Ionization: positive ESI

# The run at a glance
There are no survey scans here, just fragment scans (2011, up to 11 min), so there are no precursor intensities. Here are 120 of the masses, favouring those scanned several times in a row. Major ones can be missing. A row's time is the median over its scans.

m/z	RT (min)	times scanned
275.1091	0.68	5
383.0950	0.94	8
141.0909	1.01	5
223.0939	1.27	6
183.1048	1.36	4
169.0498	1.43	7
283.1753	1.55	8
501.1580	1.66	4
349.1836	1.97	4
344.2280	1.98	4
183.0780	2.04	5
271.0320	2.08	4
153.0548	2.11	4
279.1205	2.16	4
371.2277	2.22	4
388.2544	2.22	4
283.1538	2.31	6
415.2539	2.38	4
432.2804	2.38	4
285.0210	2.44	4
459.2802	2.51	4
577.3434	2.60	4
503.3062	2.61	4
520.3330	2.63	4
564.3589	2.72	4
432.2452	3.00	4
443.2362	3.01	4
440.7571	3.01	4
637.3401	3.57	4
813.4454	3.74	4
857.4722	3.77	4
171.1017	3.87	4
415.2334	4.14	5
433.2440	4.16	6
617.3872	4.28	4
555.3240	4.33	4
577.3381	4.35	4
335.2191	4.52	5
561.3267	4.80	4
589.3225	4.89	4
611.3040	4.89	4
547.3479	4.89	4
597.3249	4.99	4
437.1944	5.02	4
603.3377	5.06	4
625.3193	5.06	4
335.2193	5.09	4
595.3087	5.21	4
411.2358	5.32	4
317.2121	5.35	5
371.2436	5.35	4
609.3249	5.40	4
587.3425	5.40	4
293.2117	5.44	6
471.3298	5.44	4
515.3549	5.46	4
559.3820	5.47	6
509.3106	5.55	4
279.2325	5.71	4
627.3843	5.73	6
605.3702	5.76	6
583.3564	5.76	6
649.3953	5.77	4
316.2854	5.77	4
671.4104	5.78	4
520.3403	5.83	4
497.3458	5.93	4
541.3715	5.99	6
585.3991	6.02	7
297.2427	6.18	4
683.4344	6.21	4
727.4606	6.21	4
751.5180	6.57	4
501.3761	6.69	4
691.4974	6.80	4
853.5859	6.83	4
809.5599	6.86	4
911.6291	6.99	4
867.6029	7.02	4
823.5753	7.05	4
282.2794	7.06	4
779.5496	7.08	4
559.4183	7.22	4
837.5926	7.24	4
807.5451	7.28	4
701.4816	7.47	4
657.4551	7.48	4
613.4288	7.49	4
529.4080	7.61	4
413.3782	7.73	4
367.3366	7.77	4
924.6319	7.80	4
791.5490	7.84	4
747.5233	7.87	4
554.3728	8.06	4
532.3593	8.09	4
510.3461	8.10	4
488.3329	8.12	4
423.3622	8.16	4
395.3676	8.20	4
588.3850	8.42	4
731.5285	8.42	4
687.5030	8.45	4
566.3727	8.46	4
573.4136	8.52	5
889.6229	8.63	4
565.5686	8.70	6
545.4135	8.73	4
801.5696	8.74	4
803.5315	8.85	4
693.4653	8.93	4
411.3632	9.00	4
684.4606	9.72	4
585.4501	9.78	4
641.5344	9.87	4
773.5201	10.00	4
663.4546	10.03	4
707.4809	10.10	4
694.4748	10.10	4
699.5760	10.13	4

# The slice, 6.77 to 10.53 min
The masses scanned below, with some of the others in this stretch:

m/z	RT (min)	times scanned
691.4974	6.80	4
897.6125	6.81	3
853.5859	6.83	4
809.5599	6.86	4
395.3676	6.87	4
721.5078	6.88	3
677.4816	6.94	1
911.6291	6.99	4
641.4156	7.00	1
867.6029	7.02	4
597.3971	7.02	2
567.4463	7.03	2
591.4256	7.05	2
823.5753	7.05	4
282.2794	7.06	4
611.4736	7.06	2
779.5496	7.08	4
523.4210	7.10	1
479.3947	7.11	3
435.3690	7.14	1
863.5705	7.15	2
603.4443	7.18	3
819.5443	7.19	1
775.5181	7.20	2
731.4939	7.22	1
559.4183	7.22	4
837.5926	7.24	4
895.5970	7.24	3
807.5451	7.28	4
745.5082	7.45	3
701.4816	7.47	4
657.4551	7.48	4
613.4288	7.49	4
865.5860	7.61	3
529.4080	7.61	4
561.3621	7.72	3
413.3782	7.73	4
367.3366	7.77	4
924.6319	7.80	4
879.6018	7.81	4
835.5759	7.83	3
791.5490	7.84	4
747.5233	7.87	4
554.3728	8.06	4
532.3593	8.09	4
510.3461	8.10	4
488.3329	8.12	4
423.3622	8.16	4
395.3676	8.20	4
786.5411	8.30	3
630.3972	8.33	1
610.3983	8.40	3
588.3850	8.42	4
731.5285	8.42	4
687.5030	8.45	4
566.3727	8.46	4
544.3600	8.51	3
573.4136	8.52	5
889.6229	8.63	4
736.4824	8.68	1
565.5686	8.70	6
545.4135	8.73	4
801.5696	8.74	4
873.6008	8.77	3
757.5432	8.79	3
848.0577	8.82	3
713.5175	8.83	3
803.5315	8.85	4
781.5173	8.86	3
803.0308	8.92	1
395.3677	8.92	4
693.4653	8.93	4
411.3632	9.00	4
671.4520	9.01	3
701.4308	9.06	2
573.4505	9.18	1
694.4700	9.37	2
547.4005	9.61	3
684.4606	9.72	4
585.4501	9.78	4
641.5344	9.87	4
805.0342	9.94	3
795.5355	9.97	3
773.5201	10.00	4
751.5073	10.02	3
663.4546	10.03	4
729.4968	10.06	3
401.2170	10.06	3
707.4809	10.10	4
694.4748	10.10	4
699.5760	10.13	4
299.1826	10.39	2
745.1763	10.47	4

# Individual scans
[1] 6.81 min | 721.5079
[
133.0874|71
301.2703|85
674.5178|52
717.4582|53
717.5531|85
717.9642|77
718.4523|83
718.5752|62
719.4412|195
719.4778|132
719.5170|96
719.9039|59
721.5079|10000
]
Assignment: Ion formula probably C36H74NaO12+. Another ion of the same compound would help confirm this.

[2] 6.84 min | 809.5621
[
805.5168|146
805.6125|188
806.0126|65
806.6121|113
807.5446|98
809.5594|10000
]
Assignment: Ion formula probably C40H82NaO14+. Another ion of the same compound would help confirm this.

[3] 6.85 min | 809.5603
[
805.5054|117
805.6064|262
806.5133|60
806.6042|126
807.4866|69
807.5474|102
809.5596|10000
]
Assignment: Ion formula probably C43H83KN2O7P+. Another ion of the same compound would help confirm this.

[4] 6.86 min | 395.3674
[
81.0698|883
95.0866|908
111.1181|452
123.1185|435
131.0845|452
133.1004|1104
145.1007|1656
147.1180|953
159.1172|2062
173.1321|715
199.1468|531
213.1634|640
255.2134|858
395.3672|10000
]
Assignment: Ion formula probably C29H47+. Class: Steroids and steroid derivatives.
Chance of each structure: Ikshusterol, CCC(CCC(C)C1CCC2C3C(O)C=C4CC(O)CCC4(C)C3CCC12C)C(C)C as [M+H-2H2O]+: 0.19; Stigmast-4-ene-3,6-diol, CCC(CCC(C)C1CCC2C3CC(O)C4=CC(O)CCC4(C)C3CCC12C)C(C)C as [M+H-2H2O]+: 0.04; CCC(CCC(C)C1CCC2C3C=CC4=CC=CCC4(C)C3CCC12C)C(C)C as [M+H]+: 0.04; other: 0.73
Fragment ions: 81.0698 = C6H9+; 131.0845 = C10H11+; 133.1004 = C10H13+; 145.1007 = C11H13+; 159.1172 = C12H15+; 173.1321 = C13H17+; 199.1468 = C15H19+; 213.1634 = C16H21+; 395.3672 = precursor

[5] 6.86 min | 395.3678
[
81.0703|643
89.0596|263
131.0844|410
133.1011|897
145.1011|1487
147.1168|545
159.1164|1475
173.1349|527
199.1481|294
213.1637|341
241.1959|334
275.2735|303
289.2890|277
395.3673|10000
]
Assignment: Ion formula probably C29H47+. Class: Steroids and steroid derivatives.
Chance of each structure: Ikshusterol, CCC(CCC(C)C1CCC2C3C(O)C=C4CC(O)CCC4(C)C3CCC12C)C(C)C as [M+H-2H2O]+: 0.19; Stigmast-4-ene-3,6-diol, CCC(CCC(C)C1CCC2C3CC(O)C4=CC(O)CCC4(C)C3CCC12C)C(C)C as [M+H-2H2O]+: 0.04; CCC(CCC(C)C1CCC2C3C=CC4=CC=CCC4(C)C3CCC12C)C(C)C as [M+H]+: 0.04; other: 0.73
Fragment ions: 81.0703 = C6H9+; 131.0844 = C10H11+; 133.1011 = C10H13+; 145.1011 = C11H13+; 147.1168 = C11H15+; 159.1164 = C12H15+; 199.1481 = C15H19+; 213.1637 = C16H21+; 275.2735 = C20H35+; 289.2890 = C21H37+; 395.3673 = precursor

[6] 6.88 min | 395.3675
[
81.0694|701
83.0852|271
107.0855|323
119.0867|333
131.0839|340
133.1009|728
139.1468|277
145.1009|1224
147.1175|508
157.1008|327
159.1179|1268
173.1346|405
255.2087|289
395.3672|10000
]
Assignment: Ion formula C29H47+; adduct and structure open. This scan alone may not settle the call.
Fragment ions: 81.0694 = C6H9+; 83.0852 = C6H11+; 107.0855 = C8H11+; 133.1009 = C10H13+; 145.1009 = C11H13+; 147.1175 = C11H15+; 157.1008 = C12H13+; 395.3672 = precursor

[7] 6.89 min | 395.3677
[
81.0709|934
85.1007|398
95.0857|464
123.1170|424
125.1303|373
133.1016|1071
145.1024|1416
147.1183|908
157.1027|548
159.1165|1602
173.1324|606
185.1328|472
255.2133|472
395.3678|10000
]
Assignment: Ion formula C29H47+; adduct and structure open. This scan alone may not settle the call.

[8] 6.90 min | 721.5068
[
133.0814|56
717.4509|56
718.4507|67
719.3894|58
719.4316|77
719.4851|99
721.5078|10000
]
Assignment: Ion formula probably C36H74NaO12+. Another ion of the same compound would help confirm this.

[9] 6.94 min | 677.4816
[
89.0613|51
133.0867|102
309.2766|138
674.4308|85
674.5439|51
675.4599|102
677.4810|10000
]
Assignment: Ion formula probably C34H70NaO11+. Another ion of the same compound would help confirm this.

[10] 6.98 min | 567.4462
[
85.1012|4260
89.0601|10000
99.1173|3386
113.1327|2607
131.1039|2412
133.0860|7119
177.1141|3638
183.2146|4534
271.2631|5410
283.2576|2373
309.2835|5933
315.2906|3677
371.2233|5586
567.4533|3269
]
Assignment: Ion formula probably C30H63O9+. This scan alone may not settle the call.

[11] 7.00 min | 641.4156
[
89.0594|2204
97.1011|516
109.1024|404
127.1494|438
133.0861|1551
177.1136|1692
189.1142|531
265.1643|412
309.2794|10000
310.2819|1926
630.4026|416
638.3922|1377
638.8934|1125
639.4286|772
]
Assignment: Small ions: 133.0861 C6H13O3+, 97.1011 C7H13+, 89.0594 C4H9O2+.

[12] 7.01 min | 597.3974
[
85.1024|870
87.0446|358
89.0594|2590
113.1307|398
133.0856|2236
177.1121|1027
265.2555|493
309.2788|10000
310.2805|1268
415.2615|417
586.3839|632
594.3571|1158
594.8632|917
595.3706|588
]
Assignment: Small ions: 133.0856 C6H13O3+, 89.0594 C4H9O2+.

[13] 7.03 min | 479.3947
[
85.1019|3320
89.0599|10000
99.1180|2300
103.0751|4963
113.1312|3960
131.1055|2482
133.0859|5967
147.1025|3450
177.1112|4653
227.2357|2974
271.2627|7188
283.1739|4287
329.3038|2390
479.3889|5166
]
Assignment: Ranked ion formulas (unconfirmed): C26H55O7+, score 0.59. Top candidate: [M+H]+ of C26H54O7. Assuming C26H55O7+: assigned ions: 329.3038 C20H41O3+, 283.1739 C12H27O7+, 271.2627 C17H35O2+, 227.2357 C15H31O+, 131.1055 C7H15O2+, 103.0751 C5H11O2+, 85.1019 C6H13+.

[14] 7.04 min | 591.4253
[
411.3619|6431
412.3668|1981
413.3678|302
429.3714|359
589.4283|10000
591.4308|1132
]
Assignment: Ion C35H59O7+, likely [M+H]+ of C35H58O7; structure open.

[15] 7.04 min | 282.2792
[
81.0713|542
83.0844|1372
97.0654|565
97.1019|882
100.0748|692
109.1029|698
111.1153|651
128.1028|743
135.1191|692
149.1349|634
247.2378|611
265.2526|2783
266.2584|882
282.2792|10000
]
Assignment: Ion C18H36NO+, likely [M+H]+ of C18H35NO; structure open.

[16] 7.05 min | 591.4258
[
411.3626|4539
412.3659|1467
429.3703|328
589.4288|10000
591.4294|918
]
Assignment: Ion C35H59O7+, likely [M+H]+ of C35H58O7; structure open. Much of the strong signal is not assigned to this ion.

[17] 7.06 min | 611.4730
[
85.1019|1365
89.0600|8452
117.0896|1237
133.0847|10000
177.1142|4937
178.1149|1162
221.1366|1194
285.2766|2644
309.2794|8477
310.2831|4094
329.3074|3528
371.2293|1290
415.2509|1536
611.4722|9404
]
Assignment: Ion formula probably C32H67O10+. This scan alone may not settle the call.

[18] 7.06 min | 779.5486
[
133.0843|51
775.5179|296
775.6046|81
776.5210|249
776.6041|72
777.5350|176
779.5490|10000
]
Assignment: Ion formula probably C39H80NaO13+. Another ion of the same compound would help confirm this.

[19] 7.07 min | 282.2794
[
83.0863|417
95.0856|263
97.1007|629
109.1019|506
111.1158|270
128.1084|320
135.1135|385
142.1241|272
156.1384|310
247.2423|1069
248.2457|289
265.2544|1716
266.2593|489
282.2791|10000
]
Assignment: Ion formula C18H36NO+; adduct and structure open. Class: Fatty Acyls.
Fragment ions: 83.0863 = C6H11+; 95.0856 = C7H11+; 97.1007 = C7H13+; 109.1019 = C8H13+; 111.1158 = C8H15+; 156.1384 = C9H18NO+; 247.2423 = C18H31+ loss of H2O + NH3; 282.2791 = precursor

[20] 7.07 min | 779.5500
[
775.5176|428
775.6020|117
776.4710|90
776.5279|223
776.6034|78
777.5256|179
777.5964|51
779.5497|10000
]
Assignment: Ion formula probably C39H80NaO13+. Another ion of the same compound would help confirm this.

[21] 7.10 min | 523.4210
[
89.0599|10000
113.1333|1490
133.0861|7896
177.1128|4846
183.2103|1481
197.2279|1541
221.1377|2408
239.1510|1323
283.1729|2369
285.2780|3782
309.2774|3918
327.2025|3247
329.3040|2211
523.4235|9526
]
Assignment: Small ions: 133.0861 C6H13O3+, 89.0599 C4H9O2+.

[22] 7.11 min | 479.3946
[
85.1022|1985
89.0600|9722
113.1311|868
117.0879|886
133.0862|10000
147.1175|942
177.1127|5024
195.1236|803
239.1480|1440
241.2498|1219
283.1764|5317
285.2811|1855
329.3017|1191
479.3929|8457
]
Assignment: Ion C26H55O7+, likely [M+H]+ of C26H54O7; structure open. This scan alone may not settle the call.
Chance of each structure for C26H54O7 [M+H]+: 3,6,9,12,15,18-Hexaoxadotriacontan-1-ol, CCCCCCCCCCCCCCOCCOCCOCCOCCOCCOCCO: 0.18; CCCCCCCCCCOCCOCCOCCOCCOCCOCCCCCCO: 0.03; other: 0.79
Fragment ions: 147.1175 = C11H15+; 239.1480 = C10H23O6+; 479.3929 = precursor

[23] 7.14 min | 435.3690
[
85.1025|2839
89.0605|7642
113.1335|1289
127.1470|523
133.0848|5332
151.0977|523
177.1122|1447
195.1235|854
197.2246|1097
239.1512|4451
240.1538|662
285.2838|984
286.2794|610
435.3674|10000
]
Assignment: Ion C24H51O6+, likely [M+H]+ of C24H50O6; structure open. This scan alone may not settle the call.
Chance of each structure for C24H50O6 [M+H]+: CCCCCCCCCCCCCCOCCOCCOCCOCCOCCO: 0.34; CCCCCCCCOCCOCCOCCOCCOCCOCCCCCC: 0.17; CCCCCCCCCCOCCOCCOCCOCCOCCOCCCC: 0.04; CCCCCCCOCCOCCOCCOCCOCCOCCCCCCC: 0.04; other: 0.41
Fragment ions: 127.1470 = C9H19+; 435.3674 = precursor

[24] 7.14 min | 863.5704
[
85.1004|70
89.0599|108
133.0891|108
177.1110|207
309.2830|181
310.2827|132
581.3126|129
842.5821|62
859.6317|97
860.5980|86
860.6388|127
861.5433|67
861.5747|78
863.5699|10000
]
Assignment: Small ions: 89.0599 C4H9O2+, 85.1004 C6H13+.

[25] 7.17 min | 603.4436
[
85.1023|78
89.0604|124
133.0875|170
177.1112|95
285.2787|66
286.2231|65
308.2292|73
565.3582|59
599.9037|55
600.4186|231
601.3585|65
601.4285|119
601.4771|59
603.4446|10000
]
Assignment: Ion formula probably C31H64NaO9+. Another ion of the same compound would help confirm this.

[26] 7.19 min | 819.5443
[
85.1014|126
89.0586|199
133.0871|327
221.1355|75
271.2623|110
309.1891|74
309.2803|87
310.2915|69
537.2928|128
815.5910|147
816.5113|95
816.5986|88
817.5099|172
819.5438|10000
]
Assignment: Small ions: 85.1014 C6H13+.

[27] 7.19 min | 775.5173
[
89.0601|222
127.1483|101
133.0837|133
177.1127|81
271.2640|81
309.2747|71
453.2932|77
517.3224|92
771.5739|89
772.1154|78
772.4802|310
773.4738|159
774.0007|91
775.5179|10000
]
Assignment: Small ions: 127.1483 C9H19+, 89.0601 C4H9O2+.

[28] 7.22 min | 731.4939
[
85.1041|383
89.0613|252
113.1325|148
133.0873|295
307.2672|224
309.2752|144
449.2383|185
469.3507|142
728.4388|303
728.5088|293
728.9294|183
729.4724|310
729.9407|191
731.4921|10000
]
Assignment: Small ions: 113.1325 C8H17+.

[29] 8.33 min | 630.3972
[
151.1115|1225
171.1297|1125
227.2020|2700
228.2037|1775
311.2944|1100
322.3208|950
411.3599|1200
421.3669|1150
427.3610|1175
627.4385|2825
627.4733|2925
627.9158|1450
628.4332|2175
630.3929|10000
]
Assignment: Small ions: 151.1115 C10H15O+.

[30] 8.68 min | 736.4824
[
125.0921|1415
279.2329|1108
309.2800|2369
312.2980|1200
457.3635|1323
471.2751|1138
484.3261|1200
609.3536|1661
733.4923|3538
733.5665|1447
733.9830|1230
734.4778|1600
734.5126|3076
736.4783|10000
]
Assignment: No annotation.

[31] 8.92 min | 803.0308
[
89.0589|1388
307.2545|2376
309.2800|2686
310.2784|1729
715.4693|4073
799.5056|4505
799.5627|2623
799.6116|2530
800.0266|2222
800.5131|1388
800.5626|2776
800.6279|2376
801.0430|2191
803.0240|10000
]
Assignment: Small ions: 89.0589 C4H9O2+.

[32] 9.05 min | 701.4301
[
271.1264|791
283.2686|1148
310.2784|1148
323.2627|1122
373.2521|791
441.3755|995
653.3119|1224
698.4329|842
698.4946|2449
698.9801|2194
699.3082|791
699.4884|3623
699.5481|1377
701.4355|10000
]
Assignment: No confident match or formula.

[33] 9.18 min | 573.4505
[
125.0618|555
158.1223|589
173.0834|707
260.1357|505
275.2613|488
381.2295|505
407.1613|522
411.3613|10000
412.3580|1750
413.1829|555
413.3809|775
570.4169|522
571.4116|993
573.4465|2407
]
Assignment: Ion formula probably C36H61O5+.
Fragment ions: 411.3613 = C29H47O+; 573.4465 = precursor

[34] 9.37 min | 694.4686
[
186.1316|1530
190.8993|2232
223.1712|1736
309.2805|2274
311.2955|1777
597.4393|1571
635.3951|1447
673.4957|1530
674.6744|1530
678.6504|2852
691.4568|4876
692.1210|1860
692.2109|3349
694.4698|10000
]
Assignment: Neutral losses: C3H9N to 635.3951.

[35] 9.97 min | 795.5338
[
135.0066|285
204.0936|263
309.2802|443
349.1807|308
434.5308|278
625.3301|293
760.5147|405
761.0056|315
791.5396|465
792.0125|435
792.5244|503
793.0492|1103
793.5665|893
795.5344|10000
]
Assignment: Unknown.

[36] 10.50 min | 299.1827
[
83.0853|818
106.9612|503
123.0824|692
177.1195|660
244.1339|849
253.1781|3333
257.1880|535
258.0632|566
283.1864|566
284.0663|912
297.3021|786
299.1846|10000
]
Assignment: Neutral losses: CH2O2 to 253.1781. Small ions: 83.0853 C6H11+.

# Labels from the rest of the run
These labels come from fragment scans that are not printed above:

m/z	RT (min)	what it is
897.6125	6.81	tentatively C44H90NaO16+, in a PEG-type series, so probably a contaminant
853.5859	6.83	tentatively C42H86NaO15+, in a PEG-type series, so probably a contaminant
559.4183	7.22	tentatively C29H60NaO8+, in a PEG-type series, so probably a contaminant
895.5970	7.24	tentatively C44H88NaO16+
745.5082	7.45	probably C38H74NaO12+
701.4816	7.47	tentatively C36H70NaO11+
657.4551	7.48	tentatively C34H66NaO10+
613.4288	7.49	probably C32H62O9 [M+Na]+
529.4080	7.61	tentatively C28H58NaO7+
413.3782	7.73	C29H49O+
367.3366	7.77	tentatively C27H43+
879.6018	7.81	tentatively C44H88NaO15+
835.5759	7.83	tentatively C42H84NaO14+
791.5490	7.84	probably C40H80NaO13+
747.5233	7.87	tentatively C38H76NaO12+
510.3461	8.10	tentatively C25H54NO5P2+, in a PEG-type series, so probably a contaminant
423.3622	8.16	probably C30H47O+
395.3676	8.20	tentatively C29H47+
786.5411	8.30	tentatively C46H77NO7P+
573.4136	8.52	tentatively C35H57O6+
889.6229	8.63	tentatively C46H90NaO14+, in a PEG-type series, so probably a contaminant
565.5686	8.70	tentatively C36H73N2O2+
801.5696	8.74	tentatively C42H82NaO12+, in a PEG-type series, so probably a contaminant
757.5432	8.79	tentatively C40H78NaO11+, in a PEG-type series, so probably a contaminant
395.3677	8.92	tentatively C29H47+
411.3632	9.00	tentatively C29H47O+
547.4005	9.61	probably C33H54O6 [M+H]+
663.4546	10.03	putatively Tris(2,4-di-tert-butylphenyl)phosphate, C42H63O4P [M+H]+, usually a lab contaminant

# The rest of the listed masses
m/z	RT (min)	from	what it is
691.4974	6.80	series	likely a PEG-type polymer or detergent, one of a series 44.026 Da apart in neutral mass
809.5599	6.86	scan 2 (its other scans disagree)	tentatively C40H82NaO14+, in a PEG-type series, so probably a contaminant
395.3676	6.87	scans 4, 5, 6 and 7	tentatively C29H47+
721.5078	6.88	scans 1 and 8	tentatively C36H74NaO12+, in a PEG-type series, so probably a contaminant
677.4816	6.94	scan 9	tentatively C34H70NaO11+, in a PEG-type series, so probably a contaminant
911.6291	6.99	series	likely a PEG-type polymer or detergent, one of a series 44.026 Da apart in neutral mass
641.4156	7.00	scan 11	unlabelled
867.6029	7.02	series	likely a PEG-type polymer or detergent, one of a series 44.026 Da apart in neutral mass
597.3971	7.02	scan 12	unlabelled
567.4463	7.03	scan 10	tentatively C30H63O9+, in a PEG-type series, so probably a contaminant
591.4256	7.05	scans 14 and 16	probably C35H58O7 [M+H]+
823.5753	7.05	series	likely a PEG-type polymer or detergent, one of a series 44.026 Da apart in neutral mass
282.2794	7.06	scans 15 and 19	probably C18H35NO [M+H]+
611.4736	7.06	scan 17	tentatively C32H67O10+, in a PEG-type series, so probably a contaminant
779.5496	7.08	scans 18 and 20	tentatively C39H80NaO13+, in a PEG-type series, so probably a contaminant
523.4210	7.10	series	likely a PEG-type polymer or detergent, one of a series 44.026 Da apart in neutral mass
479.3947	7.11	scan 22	probably C26H54O7 [M+H]+, in a PEG-type series, so probably a contaminant
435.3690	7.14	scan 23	probably C24H50O6 [M+H]+, in a PEG-type series, so probably a contaminant
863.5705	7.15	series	likely a PEG-type polymer or detergent, one of a series 44.026 Da apart in neutral mass
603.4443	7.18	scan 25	tentatively C31H64NaO9+, in a PEG-type series, so probably a contaminant
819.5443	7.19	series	likely a PEG-type polymer or detergent, one of a series 44.026 Da apart in neutral mass
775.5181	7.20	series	likely a PEG-type polymer or detergent, one of a series 44.026 Da apart in neutral mass
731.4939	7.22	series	likely a PEG-type polymer or detergent, one of a series 44.026 Da apart in neutral mass
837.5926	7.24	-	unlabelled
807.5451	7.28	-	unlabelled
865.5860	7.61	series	likely a PEG-type polymer or detergent, one of a series 44.026 Da apart in neutral mass
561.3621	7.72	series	likely a PEG-type polymer or detergent, one of a series 44.026 Da apart in neutral mass
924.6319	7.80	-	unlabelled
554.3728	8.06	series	likely a PEG-type polymer or detergent, one of a series 44.026 Da apart in neutral mass
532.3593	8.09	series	likely a PEG-type polymer or detergent, one of a series 44.026 Da apart in neutral mass
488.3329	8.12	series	likely a PEG-type polymer or detergent, one of a series 44.026 Da apart in neutral mass
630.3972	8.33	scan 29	unlabelled
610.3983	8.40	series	likely a PEG-type polymer or detergent, one of a series 44.026 Da apart in neutral mass
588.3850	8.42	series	likely a PEG-type polymer or detergent, one of a series 44.026 Da apart in neutral mass
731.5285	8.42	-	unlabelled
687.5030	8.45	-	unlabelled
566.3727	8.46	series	likely a PEG-type polymer or detergent, one of a series 44.026 Da apart in neutral mass
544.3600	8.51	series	likely a PEG-type polymer or detergent, one of a series 44.026 Da apart in neutral mass
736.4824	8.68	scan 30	unlabelled
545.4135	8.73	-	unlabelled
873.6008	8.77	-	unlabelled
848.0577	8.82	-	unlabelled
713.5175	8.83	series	likely a PEG-type polymer or detergent, one of a series 44.026 Da apart in neutral mass
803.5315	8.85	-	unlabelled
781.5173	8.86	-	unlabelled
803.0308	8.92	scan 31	unlabelled
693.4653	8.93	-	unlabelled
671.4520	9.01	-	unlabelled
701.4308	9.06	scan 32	unlabelled
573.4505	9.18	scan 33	tentatively C36H61O5+
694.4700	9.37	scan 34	unlabelled
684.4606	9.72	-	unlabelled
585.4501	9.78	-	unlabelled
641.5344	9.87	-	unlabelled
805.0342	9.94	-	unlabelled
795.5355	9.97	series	likely a PEG-type polymer or detergent, one of a series 44.026 Da apart in neutral mass
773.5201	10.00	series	likely a PEG-type polymer or detergent, one of a series 44.026 Da apart in neutral mass
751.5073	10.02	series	likely a PEG-type polymer or detergent, one of a series 44.026 Da apart in neutral mass
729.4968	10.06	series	likely a PEG-type polymer or detergent, one of a series 44.026 Da apart in neutral mass
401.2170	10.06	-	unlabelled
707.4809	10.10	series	likely a PEG-type polymer or detergent, one of a series 44.026 Da apart in neutral mass
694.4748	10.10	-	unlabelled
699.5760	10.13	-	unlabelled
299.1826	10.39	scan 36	unlabelled
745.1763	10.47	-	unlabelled